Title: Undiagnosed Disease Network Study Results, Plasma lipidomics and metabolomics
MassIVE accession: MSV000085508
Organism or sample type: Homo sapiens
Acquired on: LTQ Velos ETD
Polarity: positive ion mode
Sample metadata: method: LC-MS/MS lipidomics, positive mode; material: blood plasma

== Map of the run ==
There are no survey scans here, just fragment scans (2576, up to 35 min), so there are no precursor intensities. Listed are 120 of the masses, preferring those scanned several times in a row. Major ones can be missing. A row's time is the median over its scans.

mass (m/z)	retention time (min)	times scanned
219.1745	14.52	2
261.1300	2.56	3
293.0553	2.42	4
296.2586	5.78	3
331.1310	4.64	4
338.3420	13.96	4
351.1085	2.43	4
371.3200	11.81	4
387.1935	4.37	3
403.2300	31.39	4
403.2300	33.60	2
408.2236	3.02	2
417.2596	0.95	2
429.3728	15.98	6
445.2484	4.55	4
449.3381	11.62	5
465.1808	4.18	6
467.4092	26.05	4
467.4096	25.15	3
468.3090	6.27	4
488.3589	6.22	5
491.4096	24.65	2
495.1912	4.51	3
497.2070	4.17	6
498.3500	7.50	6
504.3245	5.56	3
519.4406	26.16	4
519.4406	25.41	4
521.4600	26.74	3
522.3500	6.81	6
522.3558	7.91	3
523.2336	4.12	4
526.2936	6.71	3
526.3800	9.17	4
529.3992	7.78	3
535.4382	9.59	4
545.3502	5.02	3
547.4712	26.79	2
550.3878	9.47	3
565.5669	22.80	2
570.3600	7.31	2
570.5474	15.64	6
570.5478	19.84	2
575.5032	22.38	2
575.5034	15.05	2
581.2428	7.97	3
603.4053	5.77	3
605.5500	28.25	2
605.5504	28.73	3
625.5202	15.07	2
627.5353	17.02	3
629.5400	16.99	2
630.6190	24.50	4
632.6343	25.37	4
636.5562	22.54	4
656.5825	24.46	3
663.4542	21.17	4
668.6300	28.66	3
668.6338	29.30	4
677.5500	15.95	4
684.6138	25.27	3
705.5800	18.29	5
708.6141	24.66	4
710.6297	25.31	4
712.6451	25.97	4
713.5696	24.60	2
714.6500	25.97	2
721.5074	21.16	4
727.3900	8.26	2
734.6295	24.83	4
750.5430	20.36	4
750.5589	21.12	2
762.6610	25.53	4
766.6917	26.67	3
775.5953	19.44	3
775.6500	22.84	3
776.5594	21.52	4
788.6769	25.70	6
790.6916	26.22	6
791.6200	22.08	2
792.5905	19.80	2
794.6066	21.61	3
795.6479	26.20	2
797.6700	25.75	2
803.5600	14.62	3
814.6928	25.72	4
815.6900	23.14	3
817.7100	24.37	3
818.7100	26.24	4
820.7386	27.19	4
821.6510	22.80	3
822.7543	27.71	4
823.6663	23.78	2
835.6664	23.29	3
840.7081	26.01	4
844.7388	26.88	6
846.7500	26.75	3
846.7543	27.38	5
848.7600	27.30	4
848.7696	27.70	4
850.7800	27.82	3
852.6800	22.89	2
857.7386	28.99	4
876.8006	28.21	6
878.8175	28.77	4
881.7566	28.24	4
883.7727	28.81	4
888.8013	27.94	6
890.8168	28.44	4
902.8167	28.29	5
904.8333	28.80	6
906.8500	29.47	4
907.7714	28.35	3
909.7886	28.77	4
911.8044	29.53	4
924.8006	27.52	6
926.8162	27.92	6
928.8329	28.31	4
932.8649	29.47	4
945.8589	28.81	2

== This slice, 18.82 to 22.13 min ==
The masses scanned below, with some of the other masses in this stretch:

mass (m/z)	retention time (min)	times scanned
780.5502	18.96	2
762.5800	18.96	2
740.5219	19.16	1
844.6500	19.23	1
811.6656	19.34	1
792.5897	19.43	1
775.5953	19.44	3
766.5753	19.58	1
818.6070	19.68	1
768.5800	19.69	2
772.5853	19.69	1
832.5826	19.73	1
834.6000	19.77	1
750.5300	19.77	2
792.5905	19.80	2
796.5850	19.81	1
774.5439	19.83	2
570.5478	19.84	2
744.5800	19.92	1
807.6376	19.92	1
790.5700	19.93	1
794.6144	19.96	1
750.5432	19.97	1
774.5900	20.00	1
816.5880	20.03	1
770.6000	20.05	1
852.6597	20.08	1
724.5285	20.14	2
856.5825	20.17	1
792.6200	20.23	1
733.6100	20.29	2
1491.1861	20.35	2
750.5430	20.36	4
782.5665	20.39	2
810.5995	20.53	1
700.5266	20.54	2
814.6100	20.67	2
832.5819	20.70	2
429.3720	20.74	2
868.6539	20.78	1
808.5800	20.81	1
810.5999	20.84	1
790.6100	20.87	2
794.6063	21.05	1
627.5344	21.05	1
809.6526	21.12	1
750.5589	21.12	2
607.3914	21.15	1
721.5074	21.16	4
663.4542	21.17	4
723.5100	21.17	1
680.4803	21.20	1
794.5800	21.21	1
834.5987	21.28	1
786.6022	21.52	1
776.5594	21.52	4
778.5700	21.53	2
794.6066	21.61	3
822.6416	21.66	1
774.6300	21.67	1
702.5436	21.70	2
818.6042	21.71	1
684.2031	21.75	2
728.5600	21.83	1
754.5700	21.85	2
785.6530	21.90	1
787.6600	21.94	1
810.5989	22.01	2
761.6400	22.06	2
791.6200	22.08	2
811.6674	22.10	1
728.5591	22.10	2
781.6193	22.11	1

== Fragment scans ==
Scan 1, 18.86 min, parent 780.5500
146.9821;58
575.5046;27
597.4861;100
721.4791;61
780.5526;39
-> Likely formula C42H80NO8P ([M+Na]+, ion C42H80NNaO8P+). Class: Glycerophospholipids.
Annotated peaks: m/z 146.9821 C2H5NaO4P+; m/z 721.4791 C39H71NaO8P+ (loss of C3H9N); m/z 780.5526 C42H80NNaO8P+ (precursor)

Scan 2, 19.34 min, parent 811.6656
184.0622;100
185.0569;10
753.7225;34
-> Ion formula probably C47H92N2O6P+. A better scan would help confirm this.

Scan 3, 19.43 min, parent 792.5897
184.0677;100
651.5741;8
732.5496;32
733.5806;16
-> Ion formula probably C46H83NO7P+. A better scan would help confirm this. Some main peaks are unassigned, so the spectrum may be mixed.

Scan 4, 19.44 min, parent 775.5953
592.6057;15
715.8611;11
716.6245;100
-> Ion formula probably C42H84N2O8P+.

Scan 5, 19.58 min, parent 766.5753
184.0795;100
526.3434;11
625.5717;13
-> Ion formula probably C44H81NO7P+. A better scan would help confirm this. Some main peaks are unassigned, so the spectrum may be mixed.

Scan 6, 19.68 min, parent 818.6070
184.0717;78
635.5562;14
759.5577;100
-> Likely formula C48H84NO7P ([M+H]+, ion C48H85NO7P+). Class: Glycerophospholipids.
Annotated peaks: m/z 759.5577 C45H78NO6P+•

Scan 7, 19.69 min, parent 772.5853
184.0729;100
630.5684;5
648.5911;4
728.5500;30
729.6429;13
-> Composition C43H83NO8P+; not identified further. Class: Glycerophospholipids.
Annotated peaks: m/z 184.0729 C5H15NO4P+

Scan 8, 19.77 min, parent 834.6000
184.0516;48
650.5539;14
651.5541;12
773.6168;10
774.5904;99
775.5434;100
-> Ion formula probably C48H85NO8P+. A better scan would help confirm this.

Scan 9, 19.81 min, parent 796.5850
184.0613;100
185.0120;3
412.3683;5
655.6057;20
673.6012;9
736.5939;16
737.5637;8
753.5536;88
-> Ion formula probably C45H83NO8P+.
Annotated peaks: m/z 184.0613 C8H10NO4+; m/z 655.6057 C44H79O3+

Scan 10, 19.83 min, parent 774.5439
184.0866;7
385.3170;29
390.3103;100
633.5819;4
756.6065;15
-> Ion formula probably C45H77NO7P+. A better scan would help confirm this.

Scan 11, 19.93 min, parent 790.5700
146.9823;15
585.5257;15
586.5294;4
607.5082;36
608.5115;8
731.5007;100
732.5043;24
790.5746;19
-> Likely formula C44H82NO7P ([M+Na]+, ion C44H82NNaO7P+). Class: Glycerophospholipids.
Annotated peaks: m/z 146.9823 C2H5NaO4P+; m/z 585.5257 C39H69O3+; m/z 731.5007 C41H73NaO7P+ (loss of C3H9N); m/z 790.5746 C44H82NNaO7P+ (precursor)

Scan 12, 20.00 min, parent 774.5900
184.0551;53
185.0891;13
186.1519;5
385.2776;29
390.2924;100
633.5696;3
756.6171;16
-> Ion formula probably C46H80NO8+.
Annotated peaks: m/z 385.2776 C28H35N+•; m/z 390.2924 C28H38O+•

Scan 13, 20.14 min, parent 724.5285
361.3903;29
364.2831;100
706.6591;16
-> Composition C41H75NO7P+; not identified further. A better scan would help confirm this.

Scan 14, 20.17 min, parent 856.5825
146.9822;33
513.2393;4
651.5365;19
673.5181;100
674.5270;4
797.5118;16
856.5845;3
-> Tentatively the lipid PC 40:6 (C48H84NO8P, [M+Na]+).
Annotated peaks: m/z 146.9822 C2H5NaO4P+; m/z 513.2393 C27H39NaO6P+; m/z 651.5365 C43H71O4+; m/z 797.5118 C45H75NaO8P+ (loss of C3H9N); m/z 856.5845 C48H84NNaO8P+ (precursor)

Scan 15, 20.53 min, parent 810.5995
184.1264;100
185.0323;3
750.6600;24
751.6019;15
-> Ion formula probably C46H85NO8P+. A better scan would help confirm this.

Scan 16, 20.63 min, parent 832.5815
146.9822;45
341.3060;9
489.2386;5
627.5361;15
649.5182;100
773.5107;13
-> Tentatively the lipid PC 38:4 (C46H84NO8P, [M+Na]+).
Annotated peaks: m/z 146.9822 C2H5NaO4P+; m/z 341.3060 C21H41O3+; m/z 489.2386 C25H39NaO6P+; m/z 773.5107 C43H75NaO8P+ (loss of C3H9N)

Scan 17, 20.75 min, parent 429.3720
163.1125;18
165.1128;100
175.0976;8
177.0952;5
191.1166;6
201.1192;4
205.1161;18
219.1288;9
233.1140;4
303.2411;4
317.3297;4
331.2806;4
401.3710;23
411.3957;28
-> Composition C29H49O2+; not identified further. A better scan would help confirm this. Some main peaks are unassigned, so the spectrum may be mixed.

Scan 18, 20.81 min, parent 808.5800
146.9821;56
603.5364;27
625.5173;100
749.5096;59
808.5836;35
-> Ion formula probably C44H84NNaO8P+. Class: Glycerophospholipids.
Annotated peaks: m/z 146.9821 C2H5NaO4P+; m/z 603.5364 C39H71O4+; m/z 749.5096 C41H75NaO8P+ (loss of C3H9N); m/z 808.5836 C44H84NNaO8P+ (precursor)

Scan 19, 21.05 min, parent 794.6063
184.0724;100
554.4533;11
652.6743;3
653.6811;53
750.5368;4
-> Level 3: PC O-38:5 | C46H84NO7P | [M+H]+.
Annotated peaks: m/z 554.4533 C29H65NO6P+

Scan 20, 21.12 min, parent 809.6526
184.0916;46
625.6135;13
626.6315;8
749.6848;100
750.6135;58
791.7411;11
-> Ion formula probably C47H90N2O6P+. A better scan would help confirm this. Some main peaks are unassigned, so the spectrum may be mixed.

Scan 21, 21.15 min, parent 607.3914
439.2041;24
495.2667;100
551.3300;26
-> Likely formula C38H55O4P ([M+H]+, ion C38H56O4P+).
Candidates for C38H55O4P [M+H]+, with the chance of each: CC(C)(C)c1ccc(OP(=O)(Oc2ccc(C(C)(C)C)cc2C(C)(C)C)Oc2ccc(C(C)(C)C)cc2C(C)(C)C)cc1 (in silico): 0.16; (2-tert-butylphenyl) bis(2,4-ditert-butylphenyl) phosphate, CC(C)(C)c1ccc(OP(=O)(Oc2ccccc2C(C)(C)C)Oc2ccc(C(C)(C)C)cc2C(C)(C)C)c(C(C)(C)C)c1: 0.04; other: 0.80
Annotated peaks: m/z 439.2041 C26H32O4P+; m/z 495.2667 C30H40O4P+; m/z 551.3300 C34H48O4P+ (loss of C4H8)

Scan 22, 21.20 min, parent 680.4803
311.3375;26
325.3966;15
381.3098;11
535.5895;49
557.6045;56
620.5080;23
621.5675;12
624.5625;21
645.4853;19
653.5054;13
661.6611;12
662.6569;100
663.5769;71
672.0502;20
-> Ion formula probably C42H67NO4P+. This ion alone may not settle the call.

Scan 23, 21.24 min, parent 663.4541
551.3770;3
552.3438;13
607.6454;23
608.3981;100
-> Likely Tris(2,4-di-tert-butylphenyl)phosphate, CC(C)(C)c1ccc(OP(=O)(Oc2ccc(C(C)(C)C)cc2C(C)(C)C)Oc2ccc(C(C)(C)C)cc2C(C)(C)C)c(C(C)(C)C)c1 (C42H63O4P, [M+H]+). Class: Organic phosphoric acids and derivatives. A better scan would help confirm this.
Candidates for C42H63O4P [M+H]+, with the chance of each: Tris(2,4-di-tert-butylphenyl)phosphate, CC(C)(C)c1ccc(OP(=O)(Oc2ccc(C(C)(C)C)cc2C(C)(C)C)Oc2ccc(C(C)(C)C)cc2C(C)(C)C)c(C(C)(C)C)c1: 0.78; other: 0.22
Annotated peaks: m/z 608.3981 C38H57O4P+•

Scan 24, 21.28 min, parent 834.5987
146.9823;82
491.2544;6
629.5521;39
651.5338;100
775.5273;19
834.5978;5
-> Ion formula probably C46H86NNaO8P+. Class: Glycerophospholipids.
Annotated peaks: m/z 146.9823 C2H5NaO4P+; m/z 491.2544 C25H41NaO6P+; m/z 629.5521 C41H73O4+; m/z 775.5273 C43H77NaO8P+ (loss of C3H9N); m/z 834.5978 C46H86NNaO8P+ (precursor)

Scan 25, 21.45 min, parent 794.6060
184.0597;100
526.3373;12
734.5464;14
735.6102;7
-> Tentatively the lipid PC 38:3 (C46H86NO8P, [M+H-H2O]+). A better scan would help confirm this.
Annotated peaks: m/z 184.0597 C8H10NO4+; m/z 734.5464 C43H77NO6P+ (loss of C3H8O)

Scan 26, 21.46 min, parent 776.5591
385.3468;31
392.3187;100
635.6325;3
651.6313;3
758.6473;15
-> Composition C45H79NO7P+; not identified further. A better scan would help confirm this.

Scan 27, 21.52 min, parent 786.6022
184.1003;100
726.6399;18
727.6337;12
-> Ion formula probably C44H85NO8P+. A better scan would help confirm this.

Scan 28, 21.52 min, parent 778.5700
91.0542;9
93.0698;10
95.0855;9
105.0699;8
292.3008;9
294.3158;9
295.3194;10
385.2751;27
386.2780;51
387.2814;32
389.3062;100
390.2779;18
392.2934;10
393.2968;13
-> Ion formula probably C45H79NO7P+. What was isolated is the M+2 isotope of that ion.

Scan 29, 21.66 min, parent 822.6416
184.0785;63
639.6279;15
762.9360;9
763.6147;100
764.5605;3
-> Ion formula probably C48H89NO7P+. A better scan would help confirm this. Some main peaks are unassigned, so the spectrum may be mixed.

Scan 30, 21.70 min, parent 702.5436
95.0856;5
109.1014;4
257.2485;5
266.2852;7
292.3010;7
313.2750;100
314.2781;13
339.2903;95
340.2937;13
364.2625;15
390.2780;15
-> Composition C39H77NO7P+; not identified further. Class: Glycerophospholipids.
Annotated peaks: m/z 95.0856 C7H11+; m/z 257.2485 C16H33O2+; m/z 266.2852 C18H36N+; m/z 292.3010 C20H38N+; m/z 313.2750 C19H37O3+; m/z 339.2903 C21H39O3+; m/z 390.2780 C20H41NO4P+

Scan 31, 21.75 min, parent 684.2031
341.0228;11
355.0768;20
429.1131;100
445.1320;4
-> Likely siloxane background ion. A better scan would help confirm this.

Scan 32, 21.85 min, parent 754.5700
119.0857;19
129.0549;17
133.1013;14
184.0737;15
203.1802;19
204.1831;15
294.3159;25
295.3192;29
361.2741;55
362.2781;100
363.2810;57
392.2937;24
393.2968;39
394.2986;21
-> Small ions: 133.1013 C10H13+, 129.0549 C6H9O3+, 119.0857 C9H11+.

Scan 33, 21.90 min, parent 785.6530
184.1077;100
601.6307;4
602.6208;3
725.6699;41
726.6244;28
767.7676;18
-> Ion formula probably C45H90N2O6P+. A better scan would help confirm this.

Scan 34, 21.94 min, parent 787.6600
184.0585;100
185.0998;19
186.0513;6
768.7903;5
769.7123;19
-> Ion formula probably C45H90N2O6P+. What was isolated is the M+2 isotope of that ion.

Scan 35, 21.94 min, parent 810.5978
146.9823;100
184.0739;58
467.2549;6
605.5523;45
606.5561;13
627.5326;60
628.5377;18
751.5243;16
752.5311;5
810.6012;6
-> Ion formula probably C44H86NNaO8P+. A better scan would help confirm this.
Annotated peaks: m/z 146.9823 C2H5NaO4P+; m/z 467.2549 C23H41NaO6P+; m/z 605.5523 C39H73O4+; m/z 751.5243 C41H77NaO8P+ (loss of C3H9N); m/z 810.6012 C44H86NNaO8P+ (precursor)

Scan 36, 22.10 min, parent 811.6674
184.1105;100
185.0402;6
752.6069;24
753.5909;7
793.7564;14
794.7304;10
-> Probably SM 42:3;O2, C47H91N2O6P, as [M+H]+. A better scan would help confirm this.
Annotated peaks: m/z 184.1105 C6H19NO3P+; m/z 752.6069 C45H85O6P+•; m/z 753.5909 C43H82N2O6P+ (loss of C4H10)

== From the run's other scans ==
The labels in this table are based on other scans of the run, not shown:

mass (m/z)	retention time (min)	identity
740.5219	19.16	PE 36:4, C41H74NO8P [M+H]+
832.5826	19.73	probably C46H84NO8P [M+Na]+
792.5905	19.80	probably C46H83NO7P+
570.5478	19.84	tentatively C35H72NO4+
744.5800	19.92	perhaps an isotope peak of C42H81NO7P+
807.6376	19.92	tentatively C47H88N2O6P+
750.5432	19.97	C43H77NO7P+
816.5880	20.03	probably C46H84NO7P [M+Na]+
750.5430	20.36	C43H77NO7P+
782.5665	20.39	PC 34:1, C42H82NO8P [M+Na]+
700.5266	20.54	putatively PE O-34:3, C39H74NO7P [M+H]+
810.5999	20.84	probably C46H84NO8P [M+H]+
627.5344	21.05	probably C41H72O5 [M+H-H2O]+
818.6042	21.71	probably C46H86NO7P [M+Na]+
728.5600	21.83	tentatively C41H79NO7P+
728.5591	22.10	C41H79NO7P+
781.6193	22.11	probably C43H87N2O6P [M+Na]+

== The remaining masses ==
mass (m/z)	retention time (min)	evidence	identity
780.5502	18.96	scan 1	probably C42H80NO8P [M+Na]+
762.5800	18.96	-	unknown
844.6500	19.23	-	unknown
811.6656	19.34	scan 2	tentatively C47H92N2O6P+
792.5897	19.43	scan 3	tentatively C46H83NO7P+ (the spectrum may be mixed)
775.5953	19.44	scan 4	tentatively C42H84N2O8P+
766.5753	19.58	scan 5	tentatively C44H81NO7P+ (the spectrum may be mixed)
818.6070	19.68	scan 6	probably C48H84NO7P [M+H]+
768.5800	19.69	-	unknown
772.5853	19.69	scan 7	C43H83NO8P+
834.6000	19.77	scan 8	tentatively C48H85NO8P+
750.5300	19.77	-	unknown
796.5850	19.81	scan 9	tentatively C45H83NO8P+
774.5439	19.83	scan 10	tentatively C45H77NO7P+
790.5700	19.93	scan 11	probably C44H82NO7P [M+Na]+
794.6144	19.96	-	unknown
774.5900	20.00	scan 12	tentatively C46H80NO8+
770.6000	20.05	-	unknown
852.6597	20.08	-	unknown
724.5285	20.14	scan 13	probably C41H75NO7P+
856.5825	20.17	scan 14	tentatively PC 40:6, C48H84NO8P [M+Na]+
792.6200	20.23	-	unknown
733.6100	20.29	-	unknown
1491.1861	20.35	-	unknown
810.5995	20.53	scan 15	tentatively C46H85NO8P+
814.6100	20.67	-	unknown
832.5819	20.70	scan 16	tentatively PC 38:4, C46H84NO8P [M+Na]+
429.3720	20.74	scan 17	probably C29H49O2+ (the spectrum may be mixed)
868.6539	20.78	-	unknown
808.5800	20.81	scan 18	tentatively C44H84NNaO8P+
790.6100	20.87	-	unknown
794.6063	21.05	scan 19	PC O-38:5, C46H84NO7P [M+H]+
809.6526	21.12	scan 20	tentatively C47H90N2O6P+ (the spectrum may be mixed)
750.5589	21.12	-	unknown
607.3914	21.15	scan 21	probably C38H55O4P [M+H]+
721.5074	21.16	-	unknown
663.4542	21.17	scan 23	likely Tris(2,4-di-tert-butylphenyl)phosphate, C42H63O4P [M+H]+, usually a lab contaminant
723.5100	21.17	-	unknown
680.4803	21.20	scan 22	tentatively C42H67NO4P+
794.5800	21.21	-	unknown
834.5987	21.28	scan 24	tentatively C46H86NNaO8P+
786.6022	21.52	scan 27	tentatively C44H85NO8P+
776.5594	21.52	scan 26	probably C45H79NO7P+
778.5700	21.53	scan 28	perhaps an isotope peak of C45H79NO7P+
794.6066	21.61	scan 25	tentatively PC 38:3, C46H86NO8P [M+H-H2O]+
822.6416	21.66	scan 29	tentatively C48H89NO7P+ (the spectrum may be mixed)
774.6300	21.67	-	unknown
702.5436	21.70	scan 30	C39H77NO7P+
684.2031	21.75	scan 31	probably a siloxane background ion
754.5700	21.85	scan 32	unknown
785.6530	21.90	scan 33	tentatively C45H90N2O6P+
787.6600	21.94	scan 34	perhaps an isotope peak of C45H90N2O6P+
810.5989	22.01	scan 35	tentatively C44H86NNaO8P+
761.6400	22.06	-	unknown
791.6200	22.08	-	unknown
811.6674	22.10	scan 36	likely SM 42:3;O2, C47H91N2O6P [M+H]+